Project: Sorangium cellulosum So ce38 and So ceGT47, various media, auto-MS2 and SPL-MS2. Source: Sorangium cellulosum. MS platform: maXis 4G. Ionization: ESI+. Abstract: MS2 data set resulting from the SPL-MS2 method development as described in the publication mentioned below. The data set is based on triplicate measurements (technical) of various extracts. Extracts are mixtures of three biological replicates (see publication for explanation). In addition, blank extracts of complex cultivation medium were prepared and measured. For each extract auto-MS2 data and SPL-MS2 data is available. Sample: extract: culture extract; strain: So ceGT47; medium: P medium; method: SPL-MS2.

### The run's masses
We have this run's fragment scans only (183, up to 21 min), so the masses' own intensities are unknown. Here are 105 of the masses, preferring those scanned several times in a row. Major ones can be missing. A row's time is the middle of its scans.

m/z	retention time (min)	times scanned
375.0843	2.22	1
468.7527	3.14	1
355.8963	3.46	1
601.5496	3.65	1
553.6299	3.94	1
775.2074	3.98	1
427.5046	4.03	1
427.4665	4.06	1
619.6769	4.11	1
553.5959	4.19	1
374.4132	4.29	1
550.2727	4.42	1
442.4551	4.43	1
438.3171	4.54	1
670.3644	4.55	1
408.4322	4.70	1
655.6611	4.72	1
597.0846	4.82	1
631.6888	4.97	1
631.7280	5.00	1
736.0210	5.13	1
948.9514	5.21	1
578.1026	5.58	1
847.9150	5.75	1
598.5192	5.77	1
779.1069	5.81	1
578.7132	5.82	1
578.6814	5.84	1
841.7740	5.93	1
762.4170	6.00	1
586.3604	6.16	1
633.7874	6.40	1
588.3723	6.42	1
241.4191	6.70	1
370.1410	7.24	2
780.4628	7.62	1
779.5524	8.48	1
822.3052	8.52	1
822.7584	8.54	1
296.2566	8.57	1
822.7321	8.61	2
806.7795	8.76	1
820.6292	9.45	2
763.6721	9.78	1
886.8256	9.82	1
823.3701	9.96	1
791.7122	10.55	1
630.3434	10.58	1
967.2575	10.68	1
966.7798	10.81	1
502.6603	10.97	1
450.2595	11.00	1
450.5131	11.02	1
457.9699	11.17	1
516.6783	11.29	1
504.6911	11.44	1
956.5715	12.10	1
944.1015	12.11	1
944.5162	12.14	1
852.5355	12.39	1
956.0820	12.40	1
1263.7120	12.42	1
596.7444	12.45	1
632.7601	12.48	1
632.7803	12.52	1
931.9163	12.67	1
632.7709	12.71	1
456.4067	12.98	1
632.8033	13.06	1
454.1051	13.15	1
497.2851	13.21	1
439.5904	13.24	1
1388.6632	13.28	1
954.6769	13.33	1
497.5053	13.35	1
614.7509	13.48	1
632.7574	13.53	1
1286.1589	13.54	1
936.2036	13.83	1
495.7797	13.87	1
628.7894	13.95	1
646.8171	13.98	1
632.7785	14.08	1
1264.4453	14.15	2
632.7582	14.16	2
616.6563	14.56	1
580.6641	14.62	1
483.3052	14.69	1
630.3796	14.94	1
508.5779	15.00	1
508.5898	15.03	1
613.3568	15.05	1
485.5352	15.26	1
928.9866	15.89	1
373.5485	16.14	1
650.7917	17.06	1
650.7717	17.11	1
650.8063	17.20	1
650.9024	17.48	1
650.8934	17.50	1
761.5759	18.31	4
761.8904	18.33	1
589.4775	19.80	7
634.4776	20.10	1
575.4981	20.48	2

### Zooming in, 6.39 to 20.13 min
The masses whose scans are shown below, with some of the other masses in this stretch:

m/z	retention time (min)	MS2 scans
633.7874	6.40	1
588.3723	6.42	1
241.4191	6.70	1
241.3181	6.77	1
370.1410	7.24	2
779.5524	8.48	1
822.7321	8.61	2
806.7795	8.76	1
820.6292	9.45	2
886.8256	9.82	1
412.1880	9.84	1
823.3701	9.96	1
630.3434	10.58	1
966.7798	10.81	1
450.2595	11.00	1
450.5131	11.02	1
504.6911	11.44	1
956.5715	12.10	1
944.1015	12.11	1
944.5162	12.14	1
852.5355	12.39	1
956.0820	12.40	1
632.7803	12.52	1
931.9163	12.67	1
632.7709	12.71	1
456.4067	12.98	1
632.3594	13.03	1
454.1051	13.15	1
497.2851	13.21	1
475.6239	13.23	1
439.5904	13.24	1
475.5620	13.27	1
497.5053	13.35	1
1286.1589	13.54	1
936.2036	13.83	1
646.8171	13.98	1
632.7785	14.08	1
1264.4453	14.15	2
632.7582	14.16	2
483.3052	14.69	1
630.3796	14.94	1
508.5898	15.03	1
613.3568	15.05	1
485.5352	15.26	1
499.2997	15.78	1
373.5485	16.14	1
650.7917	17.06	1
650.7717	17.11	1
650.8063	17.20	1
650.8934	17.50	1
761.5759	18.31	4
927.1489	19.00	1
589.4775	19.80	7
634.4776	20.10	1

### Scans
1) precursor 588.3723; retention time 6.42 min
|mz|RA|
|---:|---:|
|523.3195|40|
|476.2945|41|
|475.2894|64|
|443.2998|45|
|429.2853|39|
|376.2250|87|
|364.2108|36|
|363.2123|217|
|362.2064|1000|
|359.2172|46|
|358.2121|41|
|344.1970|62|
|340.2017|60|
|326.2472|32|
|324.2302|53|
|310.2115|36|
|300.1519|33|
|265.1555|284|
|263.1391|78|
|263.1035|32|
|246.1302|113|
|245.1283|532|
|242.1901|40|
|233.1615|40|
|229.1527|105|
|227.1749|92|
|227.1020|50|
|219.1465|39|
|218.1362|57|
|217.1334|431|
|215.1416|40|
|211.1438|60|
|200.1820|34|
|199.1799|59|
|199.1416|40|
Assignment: Likely formula C31H49N5O6 ([M+H]+, ion C31H50N5O6+). Estimated probability 0.98.
Chance of each structure for C31H49N5O6 [M+H]+: 7% CC(C)CC(N)C(=O)NC(CC(C)C)C(=O)N1CCCC1C(=O)NC(Cc1ccccc1)C(=O)NC(C(=O)O)C(C)C (in silico) | 4% CCC(C)C(N)C(=O)NC(C(=O)N1CCCC1C(=O)NC(Cc1ccccc1)C(=O)NC(C(=O)O)C(C)C)C(C)CC (in silico) | 89% none of these
Annotated peaks: m/z 475.2894 C25H39N4O5+ | m/z 443.2998 C25H39N4O3+ | m/z 376.2250 C20H30N3O4+ | m/z 362.2064 C19H28N3O4+ | m/z 359.2172 C17H31N2O6+ | m/z 358.2121 C20H28N3O3+ | m/z 344.1970 C19H26N3O3+ | m/z 340.2017 C20H26N3O2+ | m/z 265.1555 C14H21N2O3+ | m/z 263.1391 C14H19N2O3+ | m/z 245.1283 C14H17N2O2+ | m/z 242.1901 C17H24N+ | m/z 233.1615 C9H21N4O3+ | m/z 227.1749 C12H23N2O2+ | m/z 227.1020 C10H15N2O4+ | m/z 217.1334 C13H17N2O+ | m/z 211.1438 C11H19N2O2+ | m/z 199.1799 C11H23N2O+

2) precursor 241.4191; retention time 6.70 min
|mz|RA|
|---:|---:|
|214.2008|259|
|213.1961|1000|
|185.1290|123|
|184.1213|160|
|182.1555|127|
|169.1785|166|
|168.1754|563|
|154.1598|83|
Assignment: Not annotated.

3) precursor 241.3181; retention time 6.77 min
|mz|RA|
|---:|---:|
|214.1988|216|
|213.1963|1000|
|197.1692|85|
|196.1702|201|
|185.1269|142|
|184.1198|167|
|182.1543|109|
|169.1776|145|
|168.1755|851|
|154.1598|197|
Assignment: No annotation.

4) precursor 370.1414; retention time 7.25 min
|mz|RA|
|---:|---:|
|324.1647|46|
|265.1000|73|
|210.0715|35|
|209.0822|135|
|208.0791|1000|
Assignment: Ranked ion formulas (unconfirmed): C16H24N3O5S+ 0.17.

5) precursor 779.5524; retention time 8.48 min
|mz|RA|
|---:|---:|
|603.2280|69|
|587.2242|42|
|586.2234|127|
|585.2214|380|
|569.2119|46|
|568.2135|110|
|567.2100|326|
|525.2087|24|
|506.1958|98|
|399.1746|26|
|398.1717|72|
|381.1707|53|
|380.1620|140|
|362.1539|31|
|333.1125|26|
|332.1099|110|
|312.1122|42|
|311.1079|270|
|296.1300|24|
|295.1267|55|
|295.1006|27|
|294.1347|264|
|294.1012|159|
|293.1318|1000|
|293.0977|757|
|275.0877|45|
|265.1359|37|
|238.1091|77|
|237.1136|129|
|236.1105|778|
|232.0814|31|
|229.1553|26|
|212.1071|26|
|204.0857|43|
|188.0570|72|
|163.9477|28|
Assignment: A weak lead: PS 34:1, C40H76NO10P, [M+NH4]+.

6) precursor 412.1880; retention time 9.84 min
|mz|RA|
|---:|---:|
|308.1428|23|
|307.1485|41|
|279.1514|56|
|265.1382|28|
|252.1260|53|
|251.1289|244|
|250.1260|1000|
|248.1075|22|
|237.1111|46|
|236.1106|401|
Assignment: Putatively Lipothiazole D (C19H29N3O5S, [M+H]+): CC(C)CCCCCc1nc(C=CC(=O)NCC(=O)NC(CO)C(=O)O)cs1.
Annotated peaks: m/z 307.1485 C16H23N2O2S+ | m/z 279.1514 C15H23N2OS+ | m/z 252.1260 C10H22NO4S+ | m/z 250.1260 C14H20NOS+ | m/z 236.1106 C13H18NOS+

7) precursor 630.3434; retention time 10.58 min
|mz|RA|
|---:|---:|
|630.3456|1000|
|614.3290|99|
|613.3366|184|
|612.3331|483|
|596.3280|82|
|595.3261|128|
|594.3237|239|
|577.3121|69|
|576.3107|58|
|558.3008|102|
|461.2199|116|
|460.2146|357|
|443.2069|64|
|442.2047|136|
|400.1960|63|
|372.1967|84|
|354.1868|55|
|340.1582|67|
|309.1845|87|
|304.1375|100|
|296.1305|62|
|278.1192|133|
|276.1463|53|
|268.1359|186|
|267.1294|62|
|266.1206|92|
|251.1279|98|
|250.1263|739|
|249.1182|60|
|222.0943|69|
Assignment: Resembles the [M+H]+ spectrum of Thuggacin A (CC=C(C)C=C(C)C(O)C(C)C(O)C(O)C1CC=CC=CC(O)CC(O)C(C)c2nc(cs2)C=C(CCCCCC)C(=O)O1, m/z 632.3616); the precursor differs by -H2. Ion C35H52NO7S+, neutral C35H51NO7S. Suggests two fewer hydrogens (one more ring or double bond). The scaffold is a hypothesis.
Annotated peaks: m/z 630.3456 C35H52NO7S+ precursor | m/z 612.3331 C35H50NO6S+ | m/z 594.3237 C35H48NO5S+ | m/z 460.2146 C25H34NO5S+ | m/z 442.2047 C25H32NO4S+ | m/z 400.1960 C23H30NO3S+ | m/z 354.1868 C22H28NOS+ | m/z 309.1845 C21H25O2+ | m/z 296.1305 C15H22NO3S+ | m/z 268.1359 C14H22NO2S+ | m/z 266.1206 C14H20NO2S+ | m/z 250.1263 C14H20NOS+ | m/z 222.0943 C12H16NOS+

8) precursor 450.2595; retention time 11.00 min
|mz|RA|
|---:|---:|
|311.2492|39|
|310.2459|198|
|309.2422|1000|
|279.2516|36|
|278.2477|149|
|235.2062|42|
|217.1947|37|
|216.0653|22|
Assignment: Lipid: LPE 16:2 (C21H40NO7P, [M+H]+).
Annotated peaks: m/z 309.2422 C19H33O3+ | m/z 278.2477 C18H32NO+ | m/z 235.2062 C16H27O+

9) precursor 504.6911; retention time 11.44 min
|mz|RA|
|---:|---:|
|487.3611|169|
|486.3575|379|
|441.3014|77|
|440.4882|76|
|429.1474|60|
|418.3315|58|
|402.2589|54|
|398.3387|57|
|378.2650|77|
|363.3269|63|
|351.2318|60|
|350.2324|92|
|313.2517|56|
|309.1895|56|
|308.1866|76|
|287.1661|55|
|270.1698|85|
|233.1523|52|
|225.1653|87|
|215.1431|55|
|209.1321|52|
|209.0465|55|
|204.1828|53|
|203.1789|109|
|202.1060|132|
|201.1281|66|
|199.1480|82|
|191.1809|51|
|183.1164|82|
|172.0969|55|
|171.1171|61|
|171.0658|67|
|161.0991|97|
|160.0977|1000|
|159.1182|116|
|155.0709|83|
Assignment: Low-mass fragments fit 171.1171 C13H15+, 155.0709 C8H11O3+.

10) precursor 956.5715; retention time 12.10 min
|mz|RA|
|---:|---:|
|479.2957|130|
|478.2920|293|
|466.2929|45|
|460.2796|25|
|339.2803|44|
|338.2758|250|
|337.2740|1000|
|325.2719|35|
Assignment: Best ion formula, uncertain: C46H89N2O14P2+. The selected precursor is its M+1 isotope peak. Estimated probability 0.67.

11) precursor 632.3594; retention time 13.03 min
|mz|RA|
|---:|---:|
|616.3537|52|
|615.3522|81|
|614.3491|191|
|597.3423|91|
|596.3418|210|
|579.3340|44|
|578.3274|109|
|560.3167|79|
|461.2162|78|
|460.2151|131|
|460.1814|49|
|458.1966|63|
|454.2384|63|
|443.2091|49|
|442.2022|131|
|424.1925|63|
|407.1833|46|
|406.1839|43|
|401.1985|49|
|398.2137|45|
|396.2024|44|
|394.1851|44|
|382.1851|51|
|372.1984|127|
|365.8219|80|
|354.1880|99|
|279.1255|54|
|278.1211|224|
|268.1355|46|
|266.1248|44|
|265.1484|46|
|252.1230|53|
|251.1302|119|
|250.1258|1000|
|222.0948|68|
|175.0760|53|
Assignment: Likely formula C35H53NO7S ([M+H]+, ion C35H54NO7S+). Estimated probability 0.95. Likely class: Azoles.
Chance of each structure for C35H53NO7S [M+H]+: 6% Thuggacin A, CC=C(C)C=C(C)C(O)C(C)C(O)C(O)C1CC=CC=CC(O)CC(O)C(C)c2nc(cs2)C=C(CCCCCC)C(=O)O1 | 6% Thuggacin B, CC=C(C)C=C(C)C(O)C(C)C(O)C1OC(=O)C(CCCCCC)=Cc2csc(n2)C(C)C(O)CC(O)C=CC=CCC1O | 88% none of these
Annotated peaks: m/z 614.3491 C35H52NO6S+ | m/z 596.3418 C35H50NO5S+ | m/z 579.3340 C32H51O7S+ | m/z 578.3274 C35H48NO4S+ | m/z 560.3167 C35H46NO3S+ | m/z 460.2151 C25H34NO5S+ | m/z 460.1814 C24H30NO6S+ | m/z 458.1966 C25H32NO5S+ | m/z 406.1839 C21H28NO7+ | m/z 398.2137 C24H32NO2S+ | m/z 394.1851 C20H28NO7+ | m/z 372.1984 C22H30NO2S+ | m/z 354.1880 C22H28NOS+ | m/z 278.1211 C15H20NO2S+ | m/z 268.1355 C14H22NO2S+ | m/z 266.1248 C10H20NO7+ | m/z 265.1484 C12H25O4S+ | m/z 252.1230 C13H18NO4+ | m/z 250.1258 C14H20NOS+ | m/z 222.0948 C12H16NOS+ | m/z 175.0760 C11H11O2+

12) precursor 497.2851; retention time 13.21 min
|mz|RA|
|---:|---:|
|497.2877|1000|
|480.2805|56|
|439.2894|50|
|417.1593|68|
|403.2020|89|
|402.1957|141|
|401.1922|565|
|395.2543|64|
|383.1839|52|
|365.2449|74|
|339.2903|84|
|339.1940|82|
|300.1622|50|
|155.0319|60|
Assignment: Likely formula C28H42O6 ([M+Na]+, ion C28H42NaO6+). Estimated probability 0.75.
Annotated peaks: m/z 497.2877 C28H42NaO6+ precursor | m/z 401.1922 C21H30NaO6+ | m/z 395.2543 C24H36NaO3+ | m/z 383.1839 C21H28NaO5+ | m/z 365.2449 C23H34NaO2+ | m/z 339.2903 C21H39O3+ | m/z 155.0319 C5H8NaO4+

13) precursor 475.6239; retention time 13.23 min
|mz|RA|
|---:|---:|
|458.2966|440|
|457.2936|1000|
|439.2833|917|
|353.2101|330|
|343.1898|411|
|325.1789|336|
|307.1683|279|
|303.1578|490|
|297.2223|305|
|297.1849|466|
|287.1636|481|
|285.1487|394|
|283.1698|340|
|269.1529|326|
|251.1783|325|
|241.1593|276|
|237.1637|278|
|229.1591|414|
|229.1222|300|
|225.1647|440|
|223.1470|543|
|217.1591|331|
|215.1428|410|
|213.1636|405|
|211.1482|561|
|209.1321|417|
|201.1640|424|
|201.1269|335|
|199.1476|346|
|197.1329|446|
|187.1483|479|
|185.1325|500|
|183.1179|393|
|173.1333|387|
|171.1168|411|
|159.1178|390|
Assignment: Low-mass fragments fit 173.1333 C13H17+, 171.1168 C13H15+, 159.1178 C12H15+.

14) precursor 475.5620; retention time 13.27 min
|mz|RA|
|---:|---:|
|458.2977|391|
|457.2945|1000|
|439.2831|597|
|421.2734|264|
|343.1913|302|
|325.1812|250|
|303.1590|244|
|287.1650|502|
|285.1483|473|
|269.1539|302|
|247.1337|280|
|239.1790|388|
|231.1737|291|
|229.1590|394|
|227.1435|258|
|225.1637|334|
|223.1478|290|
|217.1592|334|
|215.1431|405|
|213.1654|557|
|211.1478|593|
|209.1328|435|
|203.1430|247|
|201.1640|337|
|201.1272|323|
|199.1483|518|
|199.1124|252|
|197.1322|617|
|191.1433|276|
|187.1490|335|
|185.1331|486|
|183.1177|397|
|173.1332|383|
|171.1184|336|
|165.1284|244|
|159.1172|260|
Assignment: Low-mass fragments fit 173.1332 C13H17+, 165.1284 C11H17O+, 159.1172 C12H15+.

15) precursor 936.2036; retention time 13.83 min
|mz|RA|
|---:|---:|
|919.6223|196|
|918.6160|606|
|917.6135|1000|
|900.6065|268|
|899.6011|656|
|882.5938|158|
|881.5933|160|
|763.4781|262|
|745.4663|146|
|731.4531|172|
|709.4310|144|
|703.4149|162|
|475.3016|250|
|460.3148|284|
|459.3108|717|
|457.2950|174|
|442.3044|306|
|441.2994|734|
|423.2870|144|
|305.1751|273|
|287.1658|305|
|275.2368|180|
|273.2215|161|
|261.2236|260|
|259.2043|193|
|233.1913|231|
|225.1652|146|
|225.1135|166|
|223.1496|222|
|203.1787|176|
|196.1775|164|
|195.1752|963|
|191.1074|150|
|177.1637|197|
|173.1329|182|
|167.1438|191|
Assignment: Low-mass fragments fit 173.1329 C13H17+, 167.1438 C11H19O+.

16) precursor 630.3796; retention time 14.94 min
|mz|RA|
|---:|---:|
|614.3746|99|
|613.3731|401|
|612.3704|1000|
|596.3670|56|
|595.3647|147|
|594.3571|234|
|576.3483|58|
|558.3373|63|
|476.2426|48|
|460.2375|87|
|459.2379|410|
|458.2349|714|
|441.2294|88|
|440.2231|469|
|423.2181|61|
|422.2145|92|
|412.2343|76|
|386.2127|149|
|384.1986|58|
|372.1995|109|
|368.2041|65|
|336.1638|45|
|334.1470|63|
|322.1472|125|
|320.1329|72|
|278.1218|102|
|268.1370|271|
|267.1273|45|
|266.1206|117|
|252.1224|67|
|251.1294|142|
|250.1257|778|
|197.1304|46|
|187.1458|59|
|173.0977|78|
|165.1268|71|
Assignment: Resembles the [M+H]+ spectrum of Thuggacin A (CC=C(C)C=C(C)C(O)C(C)C(O)C(O)C1CC=CC=CC(O)CC(O)C(C)c2nc(cs2)C=C(CCCCCC)C(=O)O1, m/z 632.3616); the precursor differs by +CH2 -O. Formula C36H55NO6S, [M+H]+. The scaffold is a hypothesis.
Annotated peaks: m/z 612.3704 C36H54NO5S+ | m/z 595.3647 C36H53NO4S+• | m/z 594.3571 C36H52NO4S+ | m/z 576.3483 C36H50NO3S+ | m/z 458.2349 C26H36NO4S+ | m/z 440.2231 C26H34NO3S+ | m/z 386.2127 C23H32NO2S+ | m/z 384.1986 C23H30NO2S+ | m/z 372.1995 C22H30NO2S+ | m/z 320.1329 C17H22NO3S+ | m/z 278.1218 C15H20NO2S+ | m/z 268.1370 C14H22NO2S+ | m/z 267.1273 C11H23O5S+ | m/z 266.1206 C14H20NO2S+ | m/z 252.1224 C13H18NO4+ | m/z 250.1257 C14H20NOS+ | m/z 165.1268 C11H17O+

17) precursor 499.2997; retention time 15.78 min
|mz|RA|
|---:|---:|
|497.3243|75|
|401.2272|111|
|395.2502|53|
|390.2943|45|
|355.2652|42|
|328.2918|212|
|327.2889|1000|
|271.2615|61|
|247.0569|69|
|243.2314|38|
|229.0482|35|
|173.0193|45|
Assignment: Likely formula C23H47O9P ([M+H]+, ion C23H48O9P+). Estimated probability 0.94.
Annotated peaks: m/z 401.2272 C17H38O8P+ | m/z 327.2889 C20H39O3+ | m/z 271.2615 C17H35O2+ | m/z 247.0569 C6H16O8P+

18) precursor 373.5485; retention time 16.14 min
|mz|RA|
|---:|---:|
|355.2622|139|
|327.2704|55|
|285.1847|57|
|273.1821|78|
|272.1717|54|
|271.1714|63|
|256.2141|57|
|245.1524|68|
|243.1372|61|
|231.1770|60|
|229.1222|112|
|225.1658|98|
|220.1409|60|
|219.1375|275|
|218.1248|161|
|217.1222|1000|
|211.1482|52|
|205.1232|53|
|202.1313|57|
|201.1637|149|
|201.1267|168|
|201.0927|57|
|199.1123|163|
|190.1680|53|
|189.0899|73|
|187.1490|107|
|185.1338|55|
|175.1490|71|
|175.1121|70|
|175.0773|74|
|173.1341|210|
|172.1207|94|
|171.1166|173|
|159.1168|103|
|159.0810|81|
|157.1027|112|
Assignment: Low-mass fragments fit 171.1166 C13H15+, 159.1168 C12H15+.

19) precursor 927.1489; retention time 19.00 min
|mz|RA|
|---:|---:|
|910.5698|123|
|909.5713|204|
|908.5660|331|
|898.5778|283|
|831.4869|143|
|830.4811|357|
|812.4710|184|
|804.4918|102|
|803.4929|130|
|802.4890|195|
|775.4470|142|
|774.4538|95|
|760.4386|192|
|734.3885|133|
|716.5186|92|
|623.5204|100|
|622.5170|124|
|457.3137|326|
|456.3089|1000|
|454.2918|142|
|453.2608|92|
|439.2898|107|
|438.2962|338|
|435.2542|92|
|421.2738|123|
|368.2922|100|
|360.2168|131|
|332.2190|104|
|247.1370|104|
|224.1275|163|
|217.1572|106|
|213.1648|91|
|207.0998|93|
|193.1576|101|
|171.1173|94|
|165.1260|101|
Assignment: Low-mass fragments fit 171.1173 C13H15+.

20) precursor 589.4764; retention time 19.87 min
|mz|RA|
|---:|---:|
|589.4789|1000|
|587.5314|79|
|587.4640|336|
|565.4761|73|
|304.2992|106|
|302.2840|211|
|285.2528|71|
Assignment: Ranked ion formulas (unconfirmed): C32H65N2O7+ 0.18.

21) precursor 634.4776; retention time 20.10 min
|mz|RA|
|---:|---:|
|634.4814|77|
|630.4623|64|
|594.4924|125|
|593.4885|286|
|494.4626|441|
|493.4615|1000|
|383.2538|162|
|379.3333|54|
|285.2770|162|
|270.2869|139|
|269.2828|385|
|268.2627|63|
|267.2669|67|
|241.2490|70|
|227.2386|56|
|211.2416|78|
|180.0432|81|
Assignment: The ion is C34H69NO7P+. Estimated probability 0.98.
Annotated peaks: m/z 634.4814 C34H69NO7P+ precursor | m/z 493.4615 C32H61O3+ | m/z 383.2538 C18H40O6P+ | m/z 379.3333 C21H48O3P+ | m/z 285.2770 C18H37O2+ | m/z 269.2828 C18H37O+ | m/z 268.2627 C17H34NO+ | m/z 267.2669 C18H35O+ | m/z 227.2386 C15H31O+ | m/z 211.2416 C15H31+

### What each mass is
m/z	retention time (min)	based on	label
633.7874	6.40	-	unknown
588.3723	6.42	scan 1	probably C31H49N5O6 [M+H]+
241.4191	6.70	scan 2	unknown
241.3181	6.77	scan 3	unknown
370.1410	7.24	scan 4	unknown
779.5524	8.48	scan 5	tentatively PS 34:1, C40H76NO10P [M+NH4]+
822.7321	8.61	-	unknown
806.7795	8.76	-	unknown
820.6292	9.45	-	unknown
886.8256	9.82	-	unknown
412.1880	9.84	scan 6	putatively Lipothiazole D, C19H29N3O5S [M+H]+
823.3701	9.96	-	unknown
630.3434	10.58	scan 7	probably C35H51NO7S [M+H]+
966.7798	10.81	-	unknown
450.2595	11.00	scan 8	LPE 16:2, C21H40NO7P [M+H]+
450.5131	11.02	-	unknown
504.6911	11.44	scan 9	unknown
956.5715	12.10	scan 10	perhaps an isotope peak of C46H89N2O14P2+
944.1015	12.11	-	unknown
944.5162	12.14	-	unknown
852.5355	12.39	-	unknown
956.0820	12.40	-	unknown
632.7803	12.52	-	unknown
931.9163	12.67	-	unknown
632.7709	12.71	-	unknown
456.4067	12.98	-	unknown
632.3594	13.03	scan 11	probably C35H53NO7S [M+H]+
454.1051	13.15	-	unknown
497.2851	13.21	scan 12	probably C28H42O6 [M+Na]+
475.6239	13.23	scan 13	unknown
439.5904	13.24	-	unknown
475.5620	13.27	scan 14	unknown
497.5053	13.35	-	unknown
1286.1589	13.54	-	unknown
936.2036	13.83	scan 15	unknown
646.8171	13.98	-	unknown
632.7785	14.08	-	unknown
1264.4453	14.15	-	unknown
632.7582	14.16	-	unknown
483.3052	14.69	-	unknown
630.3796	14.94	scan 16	probably C36H55NO6S [M+H]+
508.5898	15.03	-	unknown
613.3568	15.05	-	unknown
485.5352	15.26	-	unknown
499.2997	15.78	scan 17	probably C23H47O9P [M+H]+
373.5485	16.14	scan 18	unknown
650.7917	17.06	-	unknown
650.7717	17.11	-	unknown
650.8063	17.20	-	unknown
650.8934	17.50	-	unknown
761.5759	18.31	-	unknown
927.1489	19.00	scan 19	unknown
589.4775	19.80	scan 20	unknown
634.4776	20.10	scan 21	C34H69NO7P+